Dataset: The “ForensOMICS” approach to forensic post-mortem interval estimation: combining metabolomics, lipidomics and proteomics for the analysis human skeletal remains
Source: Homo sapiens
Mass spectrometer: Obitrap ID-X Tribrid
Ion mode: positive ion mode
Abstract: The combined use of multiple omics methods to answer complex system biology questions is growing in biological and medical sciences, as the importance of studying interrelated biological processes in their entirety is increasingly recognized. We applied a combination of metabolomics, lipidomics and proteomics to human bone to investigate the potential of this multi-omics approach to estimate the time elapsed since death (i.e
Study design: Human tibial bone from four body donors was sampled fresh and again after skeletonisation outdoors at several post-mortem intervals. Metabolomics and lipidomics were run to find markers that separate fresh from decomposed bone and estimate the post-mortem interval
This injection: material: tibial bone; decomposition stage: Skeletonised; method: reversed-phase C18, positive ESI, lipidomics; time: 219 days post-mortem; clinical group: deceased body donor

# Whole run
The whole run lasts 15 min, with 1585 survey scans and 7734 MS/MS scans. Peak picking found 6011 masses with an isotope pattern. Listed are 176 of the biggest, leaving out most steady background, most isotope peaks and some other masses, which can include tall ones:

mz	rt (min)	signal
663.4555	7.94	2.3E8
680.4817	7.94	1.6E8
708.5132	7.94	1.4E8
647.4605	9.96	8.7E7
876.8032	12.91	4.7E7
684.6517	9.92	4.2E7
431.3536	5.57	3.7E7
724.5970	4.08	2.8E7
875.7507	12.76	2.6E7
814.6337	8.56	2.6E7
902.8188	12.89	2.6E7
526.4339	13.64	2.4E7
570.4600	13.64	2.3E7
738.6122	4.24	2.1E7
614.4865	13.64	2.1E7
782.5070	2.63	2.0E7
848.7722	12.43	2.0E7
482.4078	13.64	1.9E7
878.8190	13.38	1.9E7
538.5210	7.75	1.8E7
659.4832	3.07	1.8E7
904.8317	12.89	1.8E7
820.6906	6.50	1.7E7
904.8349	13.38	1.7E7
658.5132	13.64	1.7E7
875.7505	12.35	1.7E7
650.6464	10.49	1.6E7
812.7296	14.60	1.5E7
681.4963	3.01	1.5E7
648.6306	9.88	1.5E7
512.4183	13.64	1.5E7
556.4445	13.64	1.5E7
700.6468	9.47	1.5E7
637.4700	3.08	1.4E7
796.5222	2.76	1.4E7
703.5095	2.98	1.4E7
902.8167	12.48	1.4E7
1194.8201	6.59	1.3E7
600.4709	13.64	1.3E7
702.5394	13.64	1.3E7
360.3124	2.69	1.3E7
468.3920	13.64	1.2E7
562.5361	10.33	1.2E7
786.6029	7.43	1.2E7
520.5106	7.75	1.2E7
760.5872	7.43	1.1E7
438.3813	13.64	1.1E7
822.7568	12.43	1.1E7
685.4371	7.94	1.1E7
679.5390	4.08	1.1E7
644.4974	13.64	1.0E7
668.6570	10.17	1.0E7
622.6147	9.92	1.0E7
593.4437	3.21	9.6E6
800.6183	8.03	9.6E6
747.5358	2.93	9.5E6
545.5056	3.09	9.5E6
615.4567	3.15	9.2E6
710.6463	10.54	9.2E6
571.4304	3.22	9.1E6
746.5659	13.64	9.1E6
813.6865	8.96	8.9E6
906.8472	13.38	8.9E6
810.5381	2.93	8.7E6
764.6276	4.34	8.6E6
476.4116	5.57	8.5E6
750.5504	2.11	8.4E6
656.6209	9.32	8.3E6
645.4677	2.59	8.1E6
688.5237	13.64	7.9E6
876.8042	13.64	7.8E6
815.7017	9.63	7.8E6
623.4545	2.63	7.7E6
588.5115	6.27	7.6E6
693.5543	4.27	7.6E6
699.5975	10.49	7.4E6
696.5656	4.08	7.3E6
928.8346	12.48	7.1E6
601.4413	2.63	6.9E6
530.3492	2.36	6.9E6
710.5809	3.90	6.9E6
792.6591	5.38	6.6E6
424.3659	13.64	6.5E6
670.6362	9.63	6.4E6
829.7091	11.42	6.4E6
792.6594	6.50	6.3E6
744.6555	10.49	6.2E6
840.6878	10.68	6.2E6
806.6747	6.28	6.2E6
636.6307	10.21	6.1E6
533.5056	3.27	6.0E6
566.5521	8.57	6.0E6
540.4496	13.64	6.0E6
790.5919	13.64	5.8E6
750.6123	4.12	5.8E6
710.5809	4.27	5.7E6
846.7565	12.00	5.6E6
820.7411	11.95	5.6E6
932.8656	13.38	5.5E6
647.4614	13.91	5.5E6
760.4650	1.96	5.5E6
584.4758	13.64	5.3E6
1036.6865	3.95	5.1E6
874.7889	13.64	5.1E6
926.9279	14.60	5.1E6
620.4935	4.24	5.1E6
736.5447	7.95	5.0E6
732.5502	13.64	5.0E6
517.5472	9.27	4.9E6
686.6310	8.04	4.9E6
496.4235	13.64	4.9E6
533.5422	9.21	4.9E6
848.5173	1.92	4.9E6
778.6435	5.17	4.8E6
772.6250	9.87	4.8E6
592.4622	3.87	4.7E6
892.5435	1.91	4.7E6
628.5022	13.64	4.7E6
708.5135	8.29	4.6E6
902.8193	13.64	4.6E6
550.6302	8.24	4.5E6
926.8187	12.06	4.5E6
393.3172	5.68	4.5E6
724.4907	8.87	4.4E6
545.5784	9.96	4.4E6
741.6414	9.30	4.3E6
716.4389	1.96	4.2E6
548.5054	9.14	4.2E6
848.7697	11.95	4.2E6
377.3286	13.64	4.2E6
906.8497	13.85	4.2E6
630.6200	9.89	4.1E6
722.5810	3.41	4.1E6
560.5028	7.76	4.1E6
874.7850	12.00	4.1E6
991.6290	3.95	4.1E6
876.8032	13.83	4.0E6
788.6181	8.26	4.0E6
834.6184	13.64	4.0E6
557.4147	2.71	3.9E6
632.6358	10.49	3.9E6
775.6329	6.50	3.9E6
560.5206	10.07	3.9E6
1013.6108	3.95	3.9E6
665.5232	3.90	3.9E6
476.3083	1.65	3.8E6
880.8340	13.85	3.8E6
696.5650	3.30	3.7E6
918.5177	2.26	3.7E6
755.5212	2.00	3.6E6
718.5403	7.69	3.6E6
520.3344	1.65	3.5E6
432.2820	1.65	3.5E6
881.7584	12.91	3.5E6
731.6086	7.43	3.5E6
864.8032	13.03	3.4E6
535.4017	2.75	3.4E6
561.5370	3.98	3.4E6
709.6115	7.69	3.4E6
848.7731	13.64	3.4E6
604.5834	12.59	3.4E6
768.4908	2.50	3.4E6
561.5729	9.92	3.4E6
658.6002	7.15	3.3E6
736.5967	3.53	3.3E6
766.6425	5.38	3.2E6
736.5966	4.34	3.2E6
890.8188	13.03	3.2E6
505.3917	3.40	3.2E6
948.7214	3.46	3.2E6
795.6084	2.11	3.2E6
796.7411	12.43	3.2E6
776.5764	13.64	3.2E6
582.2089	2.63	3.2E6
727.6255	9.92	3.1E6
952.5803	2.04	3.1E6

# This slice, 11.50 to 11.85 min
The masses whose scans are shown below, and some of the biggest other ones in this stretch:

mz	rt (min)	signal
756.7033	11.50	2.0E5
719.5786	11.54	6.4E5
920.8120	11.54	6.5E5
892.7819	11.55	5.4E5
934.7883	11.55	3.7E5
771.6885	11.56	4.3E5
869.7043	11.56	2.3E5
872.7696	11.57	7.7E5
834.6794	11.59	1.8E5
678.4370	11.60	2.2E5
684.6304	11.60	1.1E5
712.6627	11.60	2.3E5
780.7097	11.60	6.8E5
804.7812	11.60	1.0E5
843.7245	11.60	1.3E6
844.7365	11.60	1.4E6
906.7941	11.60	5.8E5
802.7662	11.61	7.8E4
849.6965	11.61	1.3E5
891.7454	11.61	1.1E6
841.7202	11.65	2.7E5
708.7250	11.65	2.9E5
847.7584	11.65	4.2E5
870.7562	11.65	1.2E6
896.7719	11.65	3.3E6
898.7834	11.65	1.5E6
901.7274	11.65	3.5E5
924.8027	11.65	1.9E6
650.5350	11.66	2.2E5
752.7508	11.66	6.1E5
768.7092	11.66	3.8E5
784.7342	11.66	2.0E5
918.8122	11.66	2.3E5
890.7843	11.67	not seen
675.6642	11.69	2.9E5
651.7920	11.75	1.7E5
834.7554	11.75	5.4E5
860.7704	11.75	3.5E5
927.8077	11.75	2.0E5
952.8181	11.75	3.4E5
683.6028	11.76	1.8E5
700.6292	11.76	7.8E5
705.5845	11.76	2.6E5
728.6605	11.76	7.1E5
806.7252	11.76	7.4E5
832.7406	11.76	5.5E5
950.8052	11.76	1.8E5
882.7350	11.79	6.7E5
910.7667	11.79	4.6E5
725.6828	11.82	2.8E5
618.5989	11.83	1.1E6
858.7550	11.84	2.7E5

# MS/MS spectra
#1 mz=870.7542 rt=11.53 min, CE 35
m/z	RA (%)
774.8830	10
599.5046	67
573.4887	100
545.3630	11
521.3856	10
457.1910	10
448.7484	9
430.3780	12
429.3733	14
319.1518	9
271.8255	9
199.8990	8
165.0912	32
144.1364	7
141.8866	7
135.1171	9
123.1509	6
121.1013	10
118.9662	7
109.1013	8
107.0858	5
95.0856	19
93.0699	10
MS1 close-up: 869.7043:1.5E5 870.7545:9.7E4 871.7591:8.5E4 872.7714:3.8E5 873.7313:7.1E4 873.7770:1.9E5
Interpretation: Level 3: TG 52:5 | C55H96O6 | [M+NH4]+. Sum composition; the individual chains are not resolved.
Assigned peaks:
  93.0699 = C7H9+
  95.0856 = C7H11+
  107.0858 = C8H11+
  109.1013 = C8H13+
  121.1013 = C9H13+
  135.1171 = C10H15+
  165.0912 = C10H13O2+
  429.3733 = C29H49O2+
  521.3856 = C31H53O6+
  573.4887 = C37H65O4+
  599.5046 = C39H67O4+

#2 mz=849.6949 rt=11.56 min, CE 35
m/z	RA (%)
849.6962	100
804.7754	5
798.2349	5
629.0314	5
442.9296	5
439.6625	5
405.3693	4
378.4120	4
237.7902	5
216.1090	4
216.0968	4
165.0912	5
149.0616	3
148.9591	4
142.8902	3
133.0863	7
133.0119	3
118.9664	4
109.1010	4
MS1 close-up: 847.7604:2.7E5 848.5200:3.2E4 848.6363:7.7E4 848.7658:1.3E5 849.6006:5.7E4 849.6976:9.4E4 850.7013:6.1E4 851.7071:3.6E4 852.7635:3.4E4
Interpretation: Best ion formula, uncertain: C53H94NaO6+. A better scan would help confirm this.

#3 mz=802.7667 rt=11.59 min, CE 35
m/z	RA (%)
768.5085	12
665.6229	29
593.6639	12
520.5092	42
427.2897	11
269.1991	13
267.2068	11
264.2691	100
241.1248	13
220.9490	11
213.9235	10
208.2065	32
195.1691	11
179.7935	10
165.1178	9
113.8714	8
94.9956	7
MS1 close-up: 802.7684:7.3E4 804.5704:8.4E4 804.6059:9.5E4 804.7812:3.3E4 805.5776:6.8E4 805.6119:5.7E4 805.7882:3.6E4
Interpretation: Best ion formula, uncertain: C52H100NO4+. A better scan would help confirm this.
Assigned peaks:
  208.2065 = C14H26N+
  264.2691 = C18H34N+
  520.5092 = C34H66NO2+

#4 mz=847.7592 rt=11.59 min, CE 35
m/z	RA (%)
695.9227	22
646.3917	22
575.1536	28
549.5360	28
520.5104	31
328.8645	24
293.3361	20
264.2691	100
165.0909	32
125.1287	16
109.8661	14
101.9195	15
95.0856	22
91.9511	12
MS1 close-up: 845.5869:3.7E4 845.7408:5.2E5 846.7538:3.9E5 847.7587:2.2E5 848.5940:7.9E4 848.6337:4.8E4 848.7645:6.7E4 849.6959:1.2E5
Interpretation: Best ion formula, uncertain: C53H100NO6+. The selected precursor is its M+1 isotope peak.

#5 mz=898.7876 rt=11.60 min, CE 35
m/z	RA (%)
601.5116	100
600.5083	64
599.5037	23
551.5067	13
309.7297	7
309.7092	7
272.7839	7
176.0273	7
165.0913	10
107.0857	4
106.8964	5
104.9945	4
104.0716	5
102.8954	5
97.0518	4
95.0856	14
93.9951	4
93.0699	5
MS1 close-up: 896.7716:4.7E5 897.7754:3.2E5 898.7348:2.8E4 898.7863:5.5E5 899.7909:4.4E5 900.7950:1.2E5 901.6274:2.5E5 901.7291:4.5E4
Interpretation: Best ion formula, uncertain: C57H104NO6+.

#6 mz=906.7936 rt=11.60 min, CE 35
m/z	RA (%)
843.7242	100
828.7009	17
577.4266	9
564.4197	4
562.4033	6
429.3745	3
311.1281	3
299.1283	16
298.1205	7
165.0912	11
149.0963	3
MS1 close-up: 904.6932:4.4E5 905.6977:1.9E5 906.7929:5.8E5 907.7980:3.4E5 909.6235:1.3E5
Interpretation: Best ion formula, uncertain: C59H104NO5+. This ion alone may not settle the call.
Assigned peaks:
  165.0912 = C10H13O2+
  299.1283 = C18H19O4+
  828.7009 = C56H92O4+•
  843.7242 = C57H95O4+

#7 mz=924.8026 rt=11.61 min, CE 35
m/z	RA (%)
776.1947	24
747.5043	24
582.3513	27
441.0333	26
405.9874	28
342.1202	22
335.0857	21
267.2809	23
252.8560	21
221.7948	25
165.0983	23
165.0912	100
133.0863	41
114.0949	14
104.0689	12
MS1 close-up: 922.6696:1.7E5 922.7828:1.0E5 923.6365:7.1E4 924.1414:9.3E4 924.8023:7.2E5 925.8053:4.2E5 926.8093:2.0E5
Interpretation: Best ion formula, uncertain: C59H106NO6+.

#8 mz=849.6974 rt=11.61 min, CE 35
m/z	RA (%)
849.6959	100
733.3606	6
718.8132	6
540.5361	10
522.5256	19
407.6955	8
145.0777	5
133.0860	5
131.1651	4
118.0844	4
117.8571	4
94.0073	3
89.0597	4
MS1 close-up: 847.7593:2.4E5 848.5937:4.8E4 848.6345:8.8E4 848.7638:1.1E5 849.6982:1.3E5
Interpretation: Best ion formula, uncertain: C55H93O6+. A better scan would help confirm this.

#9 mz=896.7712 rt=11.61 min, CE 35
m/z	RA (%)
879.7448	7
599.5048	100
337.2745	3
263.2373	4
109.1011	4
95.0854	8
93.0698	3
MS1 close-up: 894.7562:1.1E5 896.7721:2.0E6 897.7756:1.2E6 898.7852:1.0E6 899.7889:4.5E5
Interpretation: Lipid: TG 54:6 (C57H98O6, [M+NH4]+).
Assigned peaks:
  95.0854 = C7H11+
  263.2373 = C18H31O+
  599.5048 = C39H67O4+
  879.7448 = C57H99O6+ loss of NH3

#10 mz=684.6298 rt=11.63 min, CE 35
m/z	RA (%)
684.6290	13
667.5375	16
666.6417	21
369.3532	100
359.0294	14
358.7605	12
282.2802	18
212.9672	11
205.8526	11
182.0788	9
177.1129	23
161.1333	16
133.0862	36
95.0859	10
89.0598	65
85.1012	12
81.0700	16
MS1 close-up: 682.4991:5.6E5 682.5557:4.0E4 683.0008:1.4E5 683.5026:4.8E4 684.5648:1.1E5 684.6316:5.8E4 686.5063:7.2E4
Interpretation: Likely the lipid CE 18:1;O (C45H78O3, [M+NH4]+). The spectrum may be mixed.
Assigned peaks:
  81.0700 = C6H9+
  85.1012 = C6H13+
  95.0859 = C7H11+
  161.1333 = C12H17+
  282.2802 = C18H36NO+
  369.3532 = C27H45+
  684.6290 = precursor

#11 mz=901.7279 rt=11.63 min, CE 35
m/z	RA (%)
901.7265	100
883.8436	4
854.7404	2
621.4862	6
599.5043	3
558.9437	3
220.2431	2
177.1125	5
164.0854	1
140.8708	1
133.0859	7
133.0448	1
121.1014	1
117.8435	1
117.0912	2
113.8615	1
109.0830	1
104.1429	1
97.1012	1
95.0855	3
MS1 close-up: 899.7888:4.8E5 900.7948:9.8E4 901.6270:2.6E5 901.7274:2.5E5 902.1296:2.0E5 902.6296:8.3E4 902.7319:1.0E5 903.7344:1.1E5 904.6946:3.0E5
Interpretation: Appears at about the same time as scan 9, and together they fit one molecule, C57H98O6, as [M+NH4]+ there and [M+Na]+ here. So this ion is probably C57H98NaO6+.
Assigned peaks:
  95.0855 = C7H11+
  97.1012 = C7H13+
  117.0912 = C6H13O2+
  121.1014 = C9H13+
  599.5043 = C39H67O4+
  901.7265 = precursor

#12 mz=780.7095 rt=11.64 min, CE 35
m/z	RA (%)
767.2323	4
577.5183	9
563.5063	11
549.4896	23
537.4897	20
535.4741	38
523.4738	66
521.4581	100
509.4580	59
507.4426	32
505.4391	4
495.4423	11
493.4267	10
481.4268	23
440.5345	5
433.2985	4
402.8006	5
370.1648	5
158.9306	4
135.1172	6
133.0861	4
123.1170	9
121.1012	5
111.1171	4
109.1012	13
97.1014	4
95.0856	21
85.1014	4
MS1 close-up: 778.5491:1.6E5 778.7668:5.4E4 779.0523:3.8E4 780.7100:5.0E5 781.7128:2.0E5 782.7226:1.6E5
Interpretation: Level 3: TG 45:1 | C48H90O6 | [M+NH4]+. Only the total of carbons and double bonds is known.
Assigned peaks:
  85.1014 = C6H13+
  95.0856 = C7H11+
  97.1014 = C7H13+
  109.1012 = C8H13+
  121.1012 = C9H13+
  123.1170 = C9H15+
  135.1172 = C10H15+
  481.4268 = C30H57O4+
  493.4267 = C31H57O4+
  495.4423 = C31H59O4+
  507.4426 = C32H59O4+
  509.4580 = C32H61O4+
  521.4581 = C33H61O4+
  523.4738 = C33H63O4+
  535.4741 = C34H63O4+
  537.4897 = C34H65O4+
  549.4896 = C35H65O4+
  577.5183 = C37H69O4+

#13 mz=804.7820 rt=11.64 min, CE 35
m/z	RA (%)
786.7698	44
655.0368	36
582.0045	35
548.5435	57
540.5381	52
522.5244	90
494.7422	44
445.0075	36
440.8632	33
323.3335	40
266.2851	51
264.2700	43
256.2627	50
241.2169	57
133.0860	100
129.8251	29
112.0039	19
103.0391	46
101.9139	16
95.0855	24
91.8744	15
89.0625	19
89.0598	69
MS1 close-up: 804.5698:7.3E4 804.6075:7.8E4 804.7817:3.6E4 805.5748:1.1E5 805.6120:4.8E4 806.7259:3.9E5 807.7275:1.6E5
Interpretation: Best ion formula, uncertain: C52H102NO4+. The spectrum may be mixed.

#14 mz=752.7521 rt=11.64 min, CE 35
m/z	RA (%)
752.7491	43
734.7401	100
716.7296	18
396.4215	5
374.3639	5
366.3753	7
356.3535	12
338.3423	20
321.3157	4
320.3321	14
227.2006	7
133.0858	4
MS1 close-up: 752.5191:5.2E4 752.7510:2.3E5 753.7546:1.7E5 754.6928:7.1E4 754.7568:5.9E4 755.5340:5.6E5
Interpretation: A weak lead: Cer 48:0;O3, C48H97NO4, [M+H]+.
Assigned peaks:
  227.2006 = C14H27O2+
  320.3321 = C22H42N+
  321.3157 = C22H41O+
  338.3423 = C22H44NO+
  356.3535 = C22H46NO2+
  374.3639 = C22H48NO3+
  396.4215 = C26H54NO+
  716.7296 = C48H94NO2+ loss of 2 H2O
  734.7401 = C48H96NO3+ loss of H2O
  752.7491 = precursor

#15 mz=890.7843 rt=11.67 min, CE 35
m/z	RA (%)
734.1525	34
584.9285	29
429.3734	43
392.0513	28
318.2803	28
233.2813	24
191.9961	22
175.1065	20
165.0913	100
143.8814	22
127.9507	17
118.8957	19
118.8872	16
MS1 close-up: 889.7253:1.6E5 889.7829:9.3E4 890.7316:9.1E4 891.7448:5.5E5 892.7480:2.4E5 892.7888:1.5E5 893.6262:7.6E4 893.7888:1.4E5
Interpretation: Composition C55H104NO7+; not identified further. A better scan would help confirm this.

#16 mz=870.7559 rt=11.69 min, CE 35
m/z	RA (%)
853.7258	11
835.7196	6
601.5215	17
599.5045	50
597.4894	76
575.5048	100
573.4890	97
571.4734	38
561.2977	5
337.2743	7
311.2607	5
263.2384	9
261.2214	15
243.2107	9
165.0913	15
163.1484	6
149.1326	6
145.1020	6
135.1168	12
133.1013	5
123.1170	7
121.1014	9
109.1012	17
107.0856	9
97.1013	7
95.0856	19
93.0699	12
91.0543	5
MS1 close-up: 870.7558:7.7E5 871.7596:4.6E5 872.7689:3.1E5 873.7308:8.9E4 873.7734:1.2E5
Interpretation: [M+NH4]+ of TG 52:5, C55H96O6 (rule-based lipid annotation).
Assigned peaks:
  91.0543 = C7H7+
  93.0699 = C7H9+
  95.0856 = C7H11+
  97.1013 = C7H13+
  107.0856 = C8H11+
  109.1012 = C8H13+
  121.1014 = C9H13+
  123.1170 = C9H15+
  135.1168 = C10H15+
  145.1020 = C11H13+
  149.1326 = C11H17+
  163.1484 = C12H19+
  165.0913 = C10H13O2+
  243.2107 = C18H27+
  261.2214 = C18H29O+
  337.2743 = C21H37O3+
  571.4734 = C37H63O4+
  573.4890 = C37H65O4+
  575.5048 = C37H67O4+
  597.4894 = C39H65O4+
  599.5045 = C39H67O4+
  601.5215 = C39H69O4+
  835.7196 = C55H95O5+ loss of H2O + NH3
  853.7258 = C55H97O6+ loss of NH3

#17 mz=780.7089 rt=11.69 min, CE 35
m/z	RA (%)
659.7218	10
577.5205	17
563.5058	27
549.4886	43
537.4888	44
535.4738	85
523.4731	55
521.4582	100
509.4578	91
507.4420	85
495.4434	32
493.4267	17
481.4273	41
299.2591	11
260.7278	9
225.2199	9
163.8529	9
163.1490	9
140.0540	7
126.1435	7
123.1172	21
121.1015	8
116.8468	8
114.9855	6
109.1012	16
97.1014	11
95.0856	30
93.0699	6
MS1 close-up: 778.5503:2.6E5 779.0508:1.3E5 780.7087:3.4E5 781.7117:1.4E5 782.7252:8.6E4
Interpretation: Level 3: TG 45:1 | C48H90O6 | [M+NH4]+.
Assigned peaks:
  93.0699 = C7H9+
  95.0856 = C7H11+
  97.1014 = C7H13+
  109.1012 = C8H13+
  121.1015 = C9H13+
  123.1172 = C9H15+
  163.1490 = C12H19+
  299.2591 = C18H35O3+
  481.4273 = C30H57O4+
  493.4267 = C31H57O4+
  507.4420 = C32H59O4+
  509.4578 = C32H61O4+
  521.4582 = C33H61O4+
  523.4731 = C33H63O4+
  535.4738 = C34H63O4+
  537.4888 = C34H65O4+
  549.4886 = C35H65O4+
  563.5058 = C36H67O4+
  577.5205 = C37H69O4+

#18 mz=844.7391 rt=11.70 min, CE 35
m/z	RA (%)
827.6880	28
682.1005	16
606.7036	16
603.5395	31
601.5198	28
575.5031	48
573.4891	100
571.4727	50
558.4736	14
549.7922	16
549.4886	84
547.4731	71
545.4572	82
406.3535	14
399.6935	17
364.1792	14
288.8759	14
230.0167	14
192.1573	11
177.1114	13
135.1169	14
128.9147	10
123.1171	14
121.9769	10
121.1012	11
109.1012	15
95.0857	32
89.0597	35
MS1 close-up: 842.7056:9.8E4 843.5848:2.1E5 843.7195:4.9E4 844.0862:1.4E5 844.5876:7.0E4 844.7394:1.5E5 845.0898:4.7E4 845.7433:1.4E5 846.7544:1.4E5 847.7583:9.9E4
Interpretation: Lipid: TG 50:4 (C53H94O6, [M+NH4]+).
Assigned peaks:
  95.0857 = C7H11+
  109.1012 = C8H13+
  121.1012 = C9H13+
  123.1171 = C9H15+
  135.1169 = C10H15+
  406.3535 = C22H48NO5+
  545.4572 = C35H61O4+
  547.4731 = C35H63O4+
  549.4886 = C35H65O4+
  558.4736 = C32H64NO6+
  571.4727 = C37H63O4+
  573.4891 = C37H65O4+
  575.5031 = C37H67O4+
  601.5198 = C39H69O4+

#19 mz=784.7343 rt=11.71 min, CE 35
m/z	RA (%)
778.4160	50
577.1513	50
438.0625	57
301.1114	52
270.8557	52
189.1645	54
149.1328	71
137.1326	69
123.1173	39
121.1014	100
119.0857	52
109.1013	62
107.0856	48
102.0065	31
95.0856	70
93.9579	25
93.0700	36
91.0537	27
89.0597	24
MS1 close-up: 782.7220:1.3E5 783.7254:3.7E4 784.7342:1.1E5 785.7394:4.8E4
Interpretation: By mass alone: 149.1328 C11H17+, 137.1326 C10H17+, 123.1173 C9H15+, 121.1014 C9H13+, 119.0857 C9H11+, 109.1013 C8H13+, 107.0856 C8H11+, 95.0856 C7H11+, 93.0700 C7H9+, 89.0597 C4H9O2+. Often a marker: 89.0597 (polyethylene glycol unit); isomers are possible.

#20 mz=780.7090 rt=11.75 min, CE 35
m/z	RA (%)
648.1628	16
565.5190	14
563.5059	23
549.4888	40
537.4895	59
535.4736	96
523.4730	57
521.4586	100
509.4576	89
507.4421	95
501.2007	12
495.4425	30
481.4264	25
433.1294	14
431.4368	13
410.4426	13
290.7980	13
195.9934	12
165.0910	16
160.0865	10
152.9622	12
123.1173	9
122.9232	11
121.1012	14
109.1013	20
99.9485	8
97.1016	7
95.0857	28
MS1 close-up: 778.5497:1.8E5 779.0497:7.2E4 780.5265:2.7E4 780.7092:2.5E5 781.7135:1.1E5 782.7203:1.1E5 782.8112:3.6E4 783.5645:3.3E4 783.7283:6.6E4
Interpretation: triacylglycerol; TG 45:1; C48H90O6; [M+NH4]+.
Assigned peaks:
  95.0857 = C7H11+
  97.1016 = C7H13+
  109.1013 = C8H13+
  121.1012 = C9H13+
  123.1173 = C9H15+
  165.0910 = C10H13O2+
  481.4264 = C30H57O4+
  495.4425 = C31H59O4+
  507.4421 = C32H59O4+
  509.4576 = C32H61O4+
  521.4586 = C33H61O4+
  523.4730 = C33H63O4+
  535.4736 = C34H63O4+
  537.4895 = C34H65O4+
  549.4888 = C35H65O4+
  563.5059 = C36H67O4+
  565.5190 = C36H69O4+

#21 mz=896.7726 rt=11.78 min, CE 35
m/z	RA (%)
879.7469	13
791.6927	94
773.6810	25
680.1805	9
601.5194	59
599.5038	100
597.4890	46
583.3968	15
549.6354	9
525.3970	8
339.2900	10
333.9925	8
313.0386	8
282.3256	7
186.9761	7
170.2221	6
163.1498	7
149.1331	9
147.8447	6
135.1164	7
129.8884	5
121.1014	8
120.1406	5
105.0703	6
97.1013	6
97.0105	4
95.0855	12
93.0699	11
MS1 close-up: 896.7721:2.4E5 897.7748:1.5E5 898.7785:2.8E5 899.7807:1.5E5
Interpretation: Lipid: TG 54:6 (C57H98O6, [M+NH4]+).
Assigned peaks:
  93.0699 = C7H9+
  95.0855 = C7H11+
  97.1013 = C7H13+
  105.0703 = C8H9+
  121.1014 = C9H13+
  135.1164 = C10H15+
  149.1331 = C11H17+
  339.2900 = C21H39O3+
  549.6354 = C39H81+
  597.4890 = C39H65O4+
  599.5038 = C39H67O4+
  601.5194 = C39H69O4+
  791.6927 = C53H91O4+ loss of C4H11NO2
  879.7469 = C57H99O6+ loss of NH3

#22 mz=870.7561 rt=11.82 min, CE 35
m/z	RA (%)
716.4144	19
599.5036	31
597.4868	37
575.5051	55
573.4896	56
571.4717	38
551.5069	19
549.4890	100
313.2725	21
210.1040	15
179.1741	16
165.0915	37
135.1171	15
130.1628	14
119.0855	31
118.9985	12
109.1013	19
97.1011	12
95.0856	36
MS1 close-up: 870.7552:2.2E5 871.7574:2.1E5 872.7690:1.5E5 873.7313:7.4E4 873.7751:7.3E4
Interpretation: Lipid: TG 52:5 (C55H96O6, [M+NH4]+).
Assigned peaks:
  95.0856 = C7H11+
  97.1011 = C7H13+
  109.1013 = C8H13+
  118.9985 = C3H3O5+
  119.0855 = C9H11+
  135.1171 = C10H15+
  165.0915 = C10H13O2+
  210.1040 = C15H14O+•
  549.4890 = C35H65O4+
  551.5069 = C38H65NO+•
  571.4717 = C37H63O4+
  573.4896 = C37H65O4+
  575.5051 = C37H67O4+
  597.4868 = C39H65O4+
  599.5036 = C39H67O4+

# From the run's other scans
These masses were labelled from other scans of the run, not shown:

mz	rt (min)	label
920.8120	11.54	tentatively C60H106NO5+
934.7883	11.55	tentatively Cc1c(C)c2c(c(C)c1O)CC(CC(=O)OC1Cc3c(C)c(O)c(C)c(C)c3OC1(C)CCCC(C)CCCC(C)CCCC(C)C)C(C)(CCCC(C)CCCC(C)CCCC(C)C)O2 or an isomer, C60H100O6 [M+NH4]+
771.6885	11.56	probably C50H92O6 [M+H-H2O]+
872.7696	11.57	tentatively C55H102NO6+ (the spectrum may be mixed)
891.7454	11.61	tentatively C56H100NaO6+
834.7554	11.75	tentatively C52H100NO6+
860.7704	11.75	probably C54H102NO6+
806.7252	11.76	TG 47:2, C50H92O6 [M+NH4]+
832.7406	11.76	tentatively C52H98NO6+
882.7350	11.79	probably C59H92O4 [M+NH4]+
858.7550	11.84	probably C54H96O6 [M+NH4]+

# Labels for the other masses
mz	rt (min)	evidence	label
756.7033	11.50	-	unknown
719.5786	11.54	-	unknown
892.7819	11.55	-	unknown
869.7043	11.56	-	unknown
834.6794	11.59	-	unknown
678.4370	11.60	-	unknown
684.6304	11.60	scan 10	likely CE 18:1;O, C45H78O3 [M+NH4]+ (the spectrum may be mixed)
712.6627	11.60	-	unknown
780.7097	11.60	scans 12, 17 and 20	TG 45:1, C48H90O6 [M+NH4]+
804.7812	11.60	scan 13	tentatively C52H102NO4+ (the spectrum may be mixed)
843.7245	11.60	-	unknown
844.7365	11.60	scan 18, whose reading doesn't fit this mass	unknown
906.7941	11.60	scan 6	tentatively C59H104NO5+
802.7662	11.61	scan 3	tentatively C52H100NO4+
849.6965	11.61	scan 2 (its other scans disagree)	tentatively C53H94NaO6+
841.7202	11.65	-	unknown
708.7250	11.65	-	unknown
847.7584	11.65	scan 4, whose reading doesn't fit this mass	unknown
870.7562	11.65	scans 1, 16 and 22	TG 52:5, C55H96O6 [M+NH4]+
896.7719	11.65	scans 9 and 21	TG 54:6, C57H98O6 [M+NH4]+
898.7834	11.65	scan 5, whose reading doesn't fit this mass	unknown
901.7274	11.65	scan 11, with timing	probably [M+Na]+ of the molecule that gives 896.7719 (TG 54:6)
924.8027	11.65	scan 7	tentatively C59H106NO6+
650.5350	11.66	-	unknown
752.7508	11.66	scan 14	tentatively Cer 48:0;O3, C48H97NO4 [M+H]+
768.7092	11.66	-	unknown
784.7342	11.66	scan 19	unknown
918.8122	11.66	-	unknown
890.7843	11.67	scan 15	probably C55H104NO7+ (not in the survey scan, so doubtful)
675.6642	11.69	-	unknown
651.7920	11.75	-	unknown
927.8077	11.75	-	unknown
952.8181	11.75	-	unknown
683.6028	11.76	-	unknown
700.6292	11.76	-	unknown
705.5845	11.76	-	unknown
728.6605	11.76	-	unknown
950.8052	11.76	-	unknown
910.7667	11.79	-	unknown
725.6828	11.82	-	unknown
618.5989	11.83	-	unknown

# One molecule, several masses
- At 11.65 min, 2 masses probably come from one molecule, TG 54:6 (C57H98O6): 896.7719 [M+NH4]+ and 901.7274 [M+Na]+.